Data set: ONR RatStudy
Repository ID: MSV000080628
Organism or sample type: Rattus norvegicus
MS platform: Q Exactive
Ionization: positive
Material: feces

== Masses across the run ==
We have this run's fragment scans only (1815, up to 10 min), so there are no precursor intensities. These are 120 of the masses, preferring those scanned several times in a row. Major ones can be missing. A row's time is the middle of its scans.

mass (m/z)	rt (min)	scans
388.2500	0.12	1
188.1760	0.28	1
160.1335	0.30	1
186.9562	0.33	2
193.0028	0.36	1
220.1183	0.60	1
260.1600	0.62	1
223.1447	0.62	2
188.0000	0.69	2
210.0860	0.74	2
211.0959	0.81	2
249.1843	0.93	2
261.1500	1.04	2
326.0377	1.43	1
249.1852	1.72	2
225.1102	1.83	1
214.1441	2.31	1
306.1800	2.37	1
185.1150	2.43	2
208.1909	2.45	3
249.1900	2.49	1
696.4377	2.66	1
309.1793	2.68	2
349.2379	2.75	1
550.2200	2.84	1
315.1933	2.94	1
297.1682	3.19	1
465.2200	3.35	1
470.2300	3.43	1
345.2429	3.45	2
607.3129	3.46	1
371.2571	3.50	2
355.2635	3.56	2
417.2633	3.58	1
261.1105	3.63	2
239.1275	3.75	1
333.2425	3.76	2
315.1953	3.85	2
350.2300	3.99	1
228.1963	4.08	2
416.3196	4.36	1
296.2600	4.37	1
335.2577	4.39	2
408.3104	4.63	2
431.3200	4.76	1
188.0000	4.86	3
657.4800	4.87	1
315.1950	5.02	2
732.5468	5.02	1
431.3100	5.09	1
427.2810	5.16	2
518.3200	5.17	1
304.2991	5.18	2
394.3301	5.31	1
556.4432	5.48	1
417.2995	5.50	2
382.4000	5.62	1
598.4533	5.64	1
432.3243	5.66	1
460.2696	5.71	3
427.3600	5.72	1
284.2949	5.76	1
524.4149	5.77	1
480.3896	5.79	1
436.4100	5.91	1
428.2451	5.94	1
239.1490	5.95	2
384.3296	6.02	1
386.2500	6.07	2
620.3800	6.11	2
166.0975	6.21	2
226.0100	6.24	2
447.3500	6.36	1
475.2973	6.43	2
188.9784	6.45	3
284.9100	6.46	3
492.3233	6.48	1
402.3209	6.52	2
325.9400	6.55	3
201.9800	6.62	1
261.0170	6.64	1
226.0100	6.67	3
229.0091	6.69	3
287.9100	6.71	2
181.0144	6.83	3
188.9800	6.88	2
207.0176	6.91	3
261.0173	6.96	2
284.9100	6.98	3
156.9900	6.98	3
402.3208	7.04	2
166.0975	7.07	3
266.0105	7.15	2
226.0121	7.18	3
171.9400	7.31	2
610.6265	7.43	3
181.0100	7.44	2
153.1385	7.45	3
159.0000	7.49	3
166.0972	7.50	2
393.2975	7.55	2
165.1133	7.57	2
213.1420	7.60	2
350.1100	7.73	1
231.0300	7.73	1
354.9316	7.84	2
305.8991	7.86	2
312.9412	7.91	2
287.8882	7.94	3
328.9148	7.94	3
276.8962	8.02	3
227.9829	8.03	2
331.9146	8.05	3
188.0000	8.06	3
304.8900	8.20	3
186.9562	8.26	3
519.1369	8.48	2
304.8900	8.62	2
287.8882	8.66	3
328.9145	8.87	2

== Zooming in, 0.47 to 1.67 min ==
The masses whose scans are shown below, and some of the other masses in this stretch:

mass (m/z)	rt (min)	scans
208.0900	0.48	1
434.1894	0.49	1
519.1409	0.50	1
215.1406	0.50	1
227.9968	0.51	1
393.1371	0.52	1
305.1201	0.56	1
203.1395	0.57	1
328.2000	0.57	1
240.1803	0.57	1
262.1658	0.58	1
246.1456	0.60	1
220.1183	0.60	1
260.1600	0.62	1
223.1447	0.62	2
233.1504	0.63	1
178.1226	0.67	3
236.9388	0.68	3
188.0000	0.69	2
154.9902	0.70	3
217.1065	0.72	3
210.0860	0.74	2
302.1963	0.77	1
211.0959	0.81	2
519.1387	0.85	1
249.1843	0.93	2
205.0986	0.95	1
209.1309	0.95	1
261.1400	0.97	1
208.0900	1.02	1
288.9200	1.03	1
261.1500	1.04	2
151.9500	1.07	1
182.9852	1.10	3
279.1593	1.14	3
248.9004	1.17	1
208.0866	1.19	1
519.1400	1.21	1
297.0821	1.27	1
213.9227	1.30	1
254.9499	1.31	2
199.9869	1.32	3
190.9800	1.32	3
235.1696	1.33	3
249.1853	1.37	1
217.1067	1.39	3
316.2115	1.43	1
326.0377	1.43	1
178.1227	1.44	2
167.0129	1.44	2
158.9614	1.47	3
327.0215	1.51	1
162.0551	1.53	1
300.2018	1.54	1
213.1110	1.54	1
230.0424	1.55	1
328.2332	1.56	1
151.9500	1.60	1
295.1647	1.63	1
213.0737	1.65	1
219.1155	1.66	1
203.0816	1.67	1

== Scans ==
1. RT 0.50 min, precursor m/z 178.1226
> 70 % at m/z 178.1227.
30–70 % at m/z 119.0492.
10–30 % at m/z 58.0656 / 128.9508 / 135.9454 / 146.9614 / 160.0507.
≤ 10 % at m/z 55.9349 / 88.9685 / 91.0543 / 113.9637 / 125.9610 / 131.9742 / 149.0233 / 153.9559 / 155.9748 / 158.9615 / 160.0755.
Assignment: Tentatively trimethyl(phenacyl)azanium, C[N+](C)(C)CC(=O)c1ccccc1 or a related isomer (C11H16NO, [M]+).

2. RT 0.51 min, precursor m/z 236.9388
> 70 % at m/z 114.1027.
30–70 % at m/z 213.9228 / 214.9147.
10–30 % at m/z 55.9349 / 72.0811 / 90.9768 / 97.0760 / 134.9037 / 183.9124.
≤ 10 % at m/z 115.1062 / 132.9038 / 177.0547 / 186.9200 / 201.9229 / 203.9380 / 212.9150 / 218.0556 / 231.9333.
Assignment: Likely iron adduct ion: FeC4H7NO5S+.

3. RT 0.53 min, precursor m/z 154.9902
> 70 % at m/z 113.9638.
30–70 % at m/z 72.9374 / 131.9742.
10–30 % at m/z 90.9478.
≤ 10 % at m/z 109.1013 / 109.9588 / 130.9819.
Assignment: Likely inorganic or metal-containing ion.

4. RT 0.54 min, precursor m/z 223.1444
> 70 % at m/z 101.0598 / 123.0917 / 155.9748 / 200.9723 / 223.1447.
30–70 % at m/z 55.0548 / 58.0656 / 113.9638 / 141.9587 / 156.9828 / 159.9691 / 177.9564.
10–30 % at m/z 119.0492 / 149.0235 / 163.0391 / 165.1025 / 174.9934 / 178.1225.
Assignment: Ion formula probably C12H19N2O2+. Some main peaks are unassigned, so the spectrum may be mixed.

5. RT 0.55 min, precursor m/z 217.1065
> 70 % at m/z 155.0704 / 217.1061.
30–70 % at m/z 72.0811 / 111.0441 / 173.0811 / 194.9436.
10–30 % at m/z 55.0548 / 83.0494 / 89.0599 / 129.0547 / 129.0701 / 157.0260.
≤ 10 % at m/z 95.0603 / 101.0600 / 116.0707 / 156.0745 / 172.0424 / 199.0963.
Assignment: Neutral losses: H2O to 199.0963, C6H10O5 to 55.0548. Fragments with one fitting formula: 129.0701 C10H9+, 101.0600 C5H9O2+, 95.0603 C5H7N2+, 89.0599 C4H9O2+, 72.0811 C4H10N+, 55.0548 C4H7+. Candidate ion formulas, none certain: C9H14N4NaO+ 0.24. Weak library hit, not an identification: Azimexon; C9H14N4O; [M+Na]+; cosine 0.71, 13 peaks.

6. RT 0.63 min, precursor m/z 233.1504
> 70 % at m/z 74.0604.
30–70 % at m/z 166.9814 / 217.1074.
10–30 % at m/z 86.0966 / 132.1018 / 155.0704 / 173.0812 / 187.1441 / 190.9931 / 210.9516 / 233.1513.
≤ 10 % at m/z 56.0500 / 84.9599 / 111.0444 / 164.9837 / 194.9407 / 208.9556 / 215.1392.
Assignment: Ion C10H21N2O4+, likely [M+H]+ of C10H20N2O4; structure open. Likely class: Carboxylic acids and derivatives.
Assigned peaks:
m/z 56.0500 C3H6N+ loss of C7H15NO4
m/z 74.0604 C3H8NO+ loss of C7H13NO3
m/z 86.0966 C5H12N+ loss of C5H9NO4
m/z 111.0444 C6H7O2+
m/z 132.1018 C6H14NO2+ loss of C4H7NO2
m/z 155.0704 C8H11O3+
m/z 173.0812 C8H13O4+ loss of C2H8N2
m/z 187.1441 C9H19N2O2+ loss of CH2O2
m/z 215.1392 C10H19N2O3+ loss of H2O
m/z 233.1513 C10H21N2O4+ precursor
Structure candidates for C10H20N2O4 [M+H]+, most likely first:
21% Threonylleucine, CC(C)CC(NC(=O)C(N)C(C)O)C(=O)O
4% Thr-Ile, CCC(C)C(NC(=O)C(N)C(C)O)C(=O)O
75% something else

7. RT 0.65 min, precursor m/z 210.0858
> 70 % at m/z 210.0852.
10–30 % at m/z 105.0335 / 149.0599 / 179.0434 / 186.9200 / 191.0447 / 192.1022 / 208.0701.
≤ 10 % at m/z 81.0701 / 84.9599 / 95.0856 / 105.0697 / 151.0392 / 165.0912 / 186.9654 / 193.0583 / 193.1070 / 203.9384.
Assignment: Neutral losses: NH3 to 193.0583, CH5N to 179.0434. Fragments with one fitting formula: 81.0701 C6H9+. No formula scored well. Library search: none.

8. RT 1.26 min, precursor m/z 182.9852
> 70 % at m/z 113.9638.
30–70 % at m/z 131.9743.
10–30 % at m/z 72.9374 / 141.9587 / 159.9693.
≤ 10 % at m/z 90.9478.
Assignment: Likely inorganic or metal-containing ion.

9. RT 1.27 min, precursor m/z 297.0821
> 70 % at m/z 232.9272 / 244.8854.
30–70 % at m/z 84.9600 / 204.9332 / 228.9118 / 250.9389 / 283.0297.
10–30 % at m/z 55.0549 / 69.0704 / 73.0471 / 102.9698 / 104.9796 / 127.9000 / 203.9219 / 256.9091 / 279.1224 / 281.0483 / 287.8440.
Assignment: Fragments with one fitting formula: 69.0704 C5H9+, 55.0549 C4H7+. No formula scored well. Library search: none.

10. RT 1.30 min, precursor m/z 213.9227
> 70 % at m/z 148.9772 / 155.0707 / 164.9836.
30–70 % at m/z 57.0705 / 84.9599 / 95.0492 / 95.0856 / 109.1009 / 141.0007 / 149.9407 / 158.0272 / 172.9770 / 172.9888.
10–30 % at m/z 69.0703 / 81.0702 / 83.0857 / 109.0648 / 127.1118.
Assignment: No formula scored well. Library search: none.

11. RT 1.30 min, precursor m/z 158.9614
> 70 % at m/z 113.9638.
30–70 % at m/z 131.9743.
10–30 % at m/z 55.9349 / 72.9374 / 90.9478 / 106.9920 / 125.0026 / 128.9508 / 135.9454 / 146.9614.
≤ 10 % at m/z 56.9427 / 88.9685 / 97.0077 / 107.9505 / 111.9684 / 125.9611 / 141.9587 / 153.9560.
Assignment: Likely salt cluster ion.

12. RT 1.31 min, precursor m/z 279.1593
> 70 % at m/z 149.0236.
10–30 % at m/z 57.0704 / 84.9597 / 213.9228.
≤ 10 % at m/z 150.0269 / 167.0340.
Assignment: Ion C16H23O4+, likely [M+H]+ of C16H22O4; structure open. Likely class: Benzene and substituted derivatives.
Assigned peaks:
m/z 57.0704 C4H9+
m/z 149.0236 C8H5O3+ loss of C8H18O
m/z 167.0340 C8H7O4+ loss of C8H16

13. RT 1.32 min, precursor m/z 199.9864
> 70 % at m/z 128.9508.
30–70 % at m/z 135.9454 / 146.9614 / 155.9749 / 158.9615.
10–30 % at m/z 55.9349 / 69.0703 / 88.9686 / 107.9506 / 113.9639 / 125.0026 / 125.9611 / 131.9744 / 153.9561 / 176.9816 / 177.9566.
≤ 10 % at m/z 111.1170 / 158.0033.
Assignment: Likely inorganic or metal-containing ion.

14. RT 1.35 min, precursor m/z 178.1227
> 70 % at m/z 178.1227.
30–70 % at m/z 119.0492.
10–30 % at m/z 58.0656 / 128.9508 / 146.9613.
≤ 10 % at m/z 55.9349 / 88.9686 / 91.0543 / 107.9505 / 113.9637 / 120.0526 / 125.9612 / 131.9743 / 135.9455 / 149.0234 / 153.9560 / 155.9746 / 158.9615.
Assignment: [M]+ of C11H16NO; best candidate, uncertain: trimethyl(phenacyl)azanium, C[N+](C)(C)CC(=O)c1ccccc1.
Assigned peaks:
m/z 58.0656 C3H8N+ loss of C8H8O
m/z 91.0543 C7H7+ loss of C4H9NO
m/z 119.0492 C8H7O+ loss of C3H9N
m/z 178.1227 C11H16NO+ precursor
Structure candidates for C11H16NO [M]+, most likely first:
61% trimethyl(phenacyl)azanium, C[N+](C)(C)CC(=O)c1ccccc1
39% something else

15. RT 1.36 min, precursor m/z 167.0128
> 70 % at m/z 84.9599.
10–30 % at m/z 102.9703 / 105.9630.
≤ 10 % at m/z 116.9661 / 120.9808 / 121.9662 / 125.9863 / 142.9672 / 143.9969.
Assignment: Likely inorganic or metal-containing ion.

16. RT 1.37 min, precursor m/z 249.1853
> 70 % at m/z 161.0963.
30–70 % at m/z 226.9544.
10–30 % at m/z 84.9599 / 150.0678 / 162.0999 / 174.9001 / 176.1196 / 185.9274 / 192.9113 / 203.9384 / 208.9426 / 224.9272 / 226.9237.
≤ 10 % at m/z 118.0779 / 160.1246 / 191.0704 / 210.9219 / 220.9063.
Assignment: Ion C16H25O2+, likely [M+H]+ of C16H24O2; structure open. Some main peaks are unassigned, so the spectrum may be mixed.

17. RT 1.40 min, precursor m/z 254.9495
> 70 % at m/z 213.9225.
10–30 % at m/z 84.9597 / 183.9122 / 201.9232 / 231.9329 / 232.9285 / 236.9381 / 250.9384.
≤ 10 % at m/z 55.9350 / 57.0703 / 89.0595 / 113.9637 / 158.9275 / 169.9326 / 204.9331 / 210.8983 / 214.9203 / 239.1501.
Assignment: Likely inorganic or metal-containing ion.

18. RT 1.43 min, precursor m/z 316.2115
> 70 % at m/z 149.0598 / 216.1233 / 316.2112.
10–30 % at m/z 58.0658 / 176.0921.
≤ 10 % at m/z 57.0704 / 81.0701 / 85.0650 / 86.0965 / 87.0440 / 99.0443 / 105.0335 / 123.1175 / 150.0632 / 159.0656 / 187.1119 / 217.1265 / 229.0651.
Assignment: Tentatively COC(=O)CCC(=O)OCCN1C(C)(C)CC(O)CC1(C)C or a related isomer (C16H29NO5, [M+H]+).
Assigned peaks:
m/z 57.0704 C4H9+
m/z 58.0658 C3H8N+
m/z 81.0701 C6H9+
m/z 85.0650 C5H9O+
m/z 86.0965 C5H12N+
m/z 87.0440 C4H7O2+
m/z 99.0443 C5H7O2+
m/z 105.0335 C7H5O+
m/z 123.1175 C9H15+ loss of C7H15NO5
m/z 149.0598 C9H9O2+
m/z 159.0656 C7H11O4+ loss of C9H19NO
m/z 176.0921 C7H14NO4+ loss of C9H16O
m/z 187.1119 C13H15O+
m/z 216.1233 C10H18NO4+ loss of C6H12O
m/z 316.2112 C16H30NO5+ precursor
Structure candidates for C16H29NO5 [M+H]+, most likely first:
41% COC(=O)CCC(=O)OCCN1C(C)(C)CC(O)CC1(C)C
7% C=C(CC(=O)OC)OOCCN1C(C)(C)CC(O)CC1(C)C
5% COC(=O)CCC(=O)OCCN1C(C)(C)CCC(O)C1(C)C
47% something else

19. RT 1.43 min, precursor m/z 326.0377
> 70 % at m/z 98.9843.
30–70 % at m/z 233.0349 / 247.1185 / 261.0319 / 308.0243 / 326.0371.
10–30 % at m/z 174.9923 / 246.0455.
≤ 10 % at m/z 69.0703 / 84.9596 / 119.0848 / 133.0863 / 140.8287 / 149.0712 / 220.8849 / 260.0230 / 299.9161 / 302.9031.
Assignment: Composition C11H12N5O3S2+; not identified further. This scan alone may not settle the call.

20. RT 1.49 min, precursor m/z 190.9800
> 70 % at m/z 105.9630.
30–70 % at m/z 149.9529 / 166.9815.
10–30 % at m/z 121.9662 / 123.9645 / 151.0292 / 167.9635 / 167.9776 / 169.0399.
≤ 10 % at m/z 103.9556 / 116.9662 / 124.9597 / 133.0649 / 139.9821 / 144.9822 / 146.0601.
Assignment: Likely inorganic or metal-containing ion.

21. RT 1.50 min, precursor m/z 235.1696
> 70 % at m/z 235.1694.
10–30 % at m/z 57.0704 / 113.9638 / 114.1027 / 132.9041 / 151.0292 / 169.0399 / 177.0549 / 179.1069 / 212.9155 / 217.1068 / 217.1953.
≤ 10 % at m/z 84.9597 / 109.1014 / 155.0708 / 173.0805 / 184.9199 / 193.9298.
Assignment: Ion C15H23O2+, likely [M+H]+ of C15H22O2; structure open.

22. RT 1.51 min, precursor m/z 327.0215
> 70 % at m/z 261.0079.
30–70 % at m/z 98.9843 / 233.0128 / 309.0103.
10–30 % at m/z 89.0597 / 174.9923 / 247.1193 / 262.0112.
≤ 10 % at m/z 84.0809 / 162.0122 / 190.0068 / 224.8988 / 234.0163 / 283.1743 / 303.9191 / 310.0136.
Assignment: [M+H]+ of C11H10N4O4S2; best candidate, uncertain: Hirudonucleodisulfide b, CSc1c(C(O)CO)sc2nc3[nH]c(=O)[nH]c(=O)c3nc12. Likely class: Pteridines and derivatives.
Assigned peaks:
m/z 162.0122 C7H4N3S+ loss of C4H7NO4S
m/z 233.0128 C9H5N4O2S+ loss of C2H6O2S
m/z 309.0103 C11H9N4O3S2+ loss of H2O
Structure candidates for C11H10N4O4S2 [M+H]+, most likely first:
67% Hirudonucleodisulfide b, CSc1c(C(O)CO)sc2nc3[nH]c(=O)[nH]c(=O)c3nc12
33% something else

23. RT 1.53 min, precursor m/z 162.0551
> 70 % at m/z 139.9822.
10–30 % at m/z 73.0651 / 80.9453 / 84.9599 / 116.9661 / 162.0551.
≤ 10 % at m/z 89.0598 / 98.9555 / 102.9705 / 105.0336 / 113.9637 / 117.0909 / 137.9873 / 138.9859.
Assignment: Likely magnesium adduct ion: MgC3H12N3OS+.

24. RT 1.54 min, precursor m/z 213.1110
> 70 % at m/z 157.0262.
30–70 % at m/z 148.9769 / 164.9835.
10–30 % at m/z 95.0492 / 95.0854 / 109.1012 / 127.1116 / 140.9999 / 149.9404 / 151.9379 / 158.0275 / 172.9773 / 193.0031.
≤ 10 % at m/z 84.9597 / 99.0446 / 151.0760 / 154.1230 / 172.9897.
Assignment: Ion formula probably C11H17O4+. This scan alone may not settle the call. Some main peaks are unassigned, so the spectrum may be mixed.

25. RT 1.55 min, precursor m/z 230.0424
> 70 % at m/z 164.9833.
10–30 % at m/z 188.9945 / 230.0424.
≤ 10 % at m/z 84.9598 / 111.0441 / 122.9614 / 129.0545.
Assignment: Composition C10H9NNaO4+; not identified further. This ion alone may not settle the call.

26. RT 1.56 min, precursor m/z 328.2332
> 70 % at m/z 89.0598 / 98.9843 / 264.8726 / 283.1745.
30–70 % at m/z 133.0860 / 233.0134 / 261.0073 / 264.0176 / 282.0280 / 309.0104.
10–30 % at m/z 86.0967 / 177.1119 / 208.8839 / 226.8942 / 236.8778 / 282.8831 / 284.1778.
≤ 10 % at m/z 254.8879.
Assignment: Ion formula probably C14H34NO7+. This scan alone may not settle the call. Some main peaks are unassigned, so the spectrum may be mixed.

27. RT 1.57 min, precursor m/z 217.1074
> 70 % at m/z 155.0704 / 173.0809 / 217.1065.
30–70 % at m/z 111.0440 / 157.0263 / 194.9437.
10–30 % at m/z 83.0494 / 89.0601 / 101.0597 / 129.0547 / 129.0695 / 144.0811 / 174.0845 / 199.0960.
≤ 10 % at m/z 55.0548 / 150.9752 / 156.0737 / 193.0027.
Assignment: Tentatively Lactone G (AA-DEG), O=C1CCCCC(=O)OCCOCCO1 or a related isomer (C10H16O5, [M+H]+).
Assigned peaks:
m/z 55.0548 C4H7+ loss of C6H10O5
m/z 83.0494 C5H7O+ loss of C5H10O4
m/z 89.0601 C4H9O2+ loss of C6H8O3
m/z 101.0597 C5H9O2+ loss of C5H8O3
m/z 111.0440 C6H7O2+ loss of C4H10O3
m/z 129.0547 C6H9O3+ loss of C4H8O2
m/z 155.0704 C8H11O3+ loss of C2H6O2
m/z 173.0809 C8H13O4+ loss of C2H4O
m/z 199.0960 C10H15O4+ loss of H2O
m/z 217.1065 C10H17O5+ precursor
Structure candidates for C10H16O5 [M+H]+, most likely first:
37% Lactone G (AA-DEG), O=C1CCCCC(=O)OCCOCCO1
63% something else

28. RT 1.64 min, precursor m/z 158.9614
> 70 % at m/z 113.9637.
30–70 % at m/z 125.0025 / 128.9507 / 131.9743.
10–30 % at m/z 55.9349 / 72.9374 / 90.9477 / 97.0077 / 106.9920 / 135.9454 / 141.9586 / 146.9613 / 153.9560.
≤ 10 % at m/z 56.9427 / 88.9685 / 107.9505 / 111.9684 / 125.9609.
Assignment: Likely salt cluster ion.

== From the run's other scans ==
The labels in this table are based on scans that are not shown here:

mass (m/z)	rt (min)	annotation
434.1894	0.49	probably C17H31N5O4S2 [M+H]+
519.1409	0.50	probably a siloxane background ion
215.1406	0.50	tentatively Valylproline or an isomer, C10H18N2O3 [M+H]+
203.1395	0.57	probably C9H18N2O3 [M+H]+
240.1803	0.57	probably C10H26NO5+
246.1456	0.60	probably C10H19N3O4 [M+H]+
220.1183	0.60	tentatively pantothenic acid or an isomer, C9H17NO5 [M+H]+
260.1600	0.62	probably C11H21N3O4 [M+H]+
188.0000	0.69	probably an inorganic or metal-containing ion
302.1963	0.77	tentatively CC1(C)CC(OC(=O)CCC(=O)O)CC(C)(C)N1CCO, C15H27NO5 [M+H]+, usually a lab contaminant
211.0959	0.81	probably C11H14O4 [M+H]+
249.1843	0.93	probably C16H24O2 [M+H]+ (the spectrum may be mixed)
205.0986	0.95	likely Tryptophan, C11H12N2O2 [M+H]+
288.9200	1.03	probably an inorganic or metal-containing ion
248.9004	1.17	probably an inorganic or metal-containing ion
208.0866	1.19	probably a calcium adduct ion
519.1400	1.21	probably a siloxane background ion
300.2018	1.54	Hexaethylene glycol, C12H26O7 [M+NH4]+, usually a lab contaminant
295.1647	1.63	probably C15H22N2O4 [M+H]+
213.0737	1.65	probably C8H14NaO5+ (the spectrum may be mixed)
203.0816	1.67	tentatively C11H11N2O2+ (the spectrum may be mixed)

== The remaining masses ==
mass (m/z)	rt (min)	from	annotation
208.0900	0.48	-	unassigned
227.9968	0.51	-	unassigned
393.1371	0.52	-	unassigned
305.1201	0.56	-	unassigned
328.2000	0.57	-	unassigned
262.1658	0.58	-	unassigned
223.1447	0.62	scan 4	tentatively C12H19N2O2+ (the spectrum may be mixed)
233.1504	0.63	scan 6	probably C10H20N2O4 [M+H]+
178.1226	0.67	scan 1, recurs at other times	tentatively trimethyl(phenacyl)azanium or an isomer, C11H16NO [M]+ (perhaps background, or a peak's tail)
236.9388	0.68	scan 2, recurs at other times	probably an iron adduct ion (perhaps background, or a peak's tail)
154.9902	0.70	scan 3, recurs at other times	probably an inorganic or metal-containing ion (perhaps background, or a peak's tail)
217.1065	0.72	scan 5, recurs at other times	unassigned (perhaps background, or a peak's tail)
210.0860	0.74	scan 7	unassigned
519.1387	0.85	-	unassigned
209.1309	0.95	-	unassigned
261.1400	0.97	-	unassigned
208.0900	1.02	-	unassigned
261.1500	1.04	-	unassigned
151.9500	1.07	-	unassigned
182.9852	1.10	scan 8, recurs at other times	probably an inorganic or metal-containing ion (perhaps background, or a peak's tail)
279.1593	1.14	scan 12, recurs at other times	probably C16H22O4 [M+H]+ (perhaps background, or a peak's tail)
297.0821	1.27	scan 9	unassigned
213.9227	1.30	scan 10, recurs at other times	unassigned (perhaps background, or a peak's tail)
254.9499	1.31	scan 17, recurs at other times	probably an inorganic or metal-containing ion (perhaps background, or a peak's tail)
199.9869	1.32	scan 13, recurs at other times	probably an inorganic or metal-containing ion (perhaps background, or a peak's tail)
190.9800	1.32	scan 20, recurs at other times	probably an inorganic or metal-containing ion (perhaps background, or a peak's tail)
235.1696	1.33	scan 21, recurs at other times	probably C15H22O2 [M+H]+ (perhaps background, or a peak's tail)
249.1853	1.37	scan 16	probably C16H24O2 [M+H]+ (the spectrum may be mixed)
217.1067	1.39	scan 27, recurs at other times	tentatively Lactone G (AA-DEG) or an isomer, C10H16O5 [M+H]+, usually a lab contaminant (perhaps background, or a peak's tail)
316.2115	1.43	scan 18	tentatively COC(=O)CCC(=O)OCCN1C(C)(C)CC(O)CC1(C)C or an isomer, C16H29NO5 [M+H]+, usually a lab contaminant
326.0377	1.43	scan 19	probably C11H12N5O3S2+
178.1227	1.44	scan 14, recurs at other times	tentatively trimethyl(phenacyl)azanium, C11H16NO [M]+ (perhaps background, or a peak's tail)
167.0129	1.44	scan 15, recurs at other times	probably an inorganic or metal-containing ion (perhaps background, or a peak's tail)
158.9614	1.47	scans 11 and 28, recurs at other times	probably a salt cluster ion (perhaps background, or a peak's tail)
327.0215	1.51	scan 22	tentatively Hirudonucleodisulfide b, C11H10N4O4S2 [M+H]+
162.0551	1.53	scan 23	probably a magnesium adduct ion
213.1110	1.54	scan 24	tentatively C11H17O4+ (the spectrum may be mixed)
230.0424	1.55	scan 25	probably C10H9NNaO4+
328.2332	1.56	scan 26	tentatively C14H34NO7+ (the spectrum may be mixed)
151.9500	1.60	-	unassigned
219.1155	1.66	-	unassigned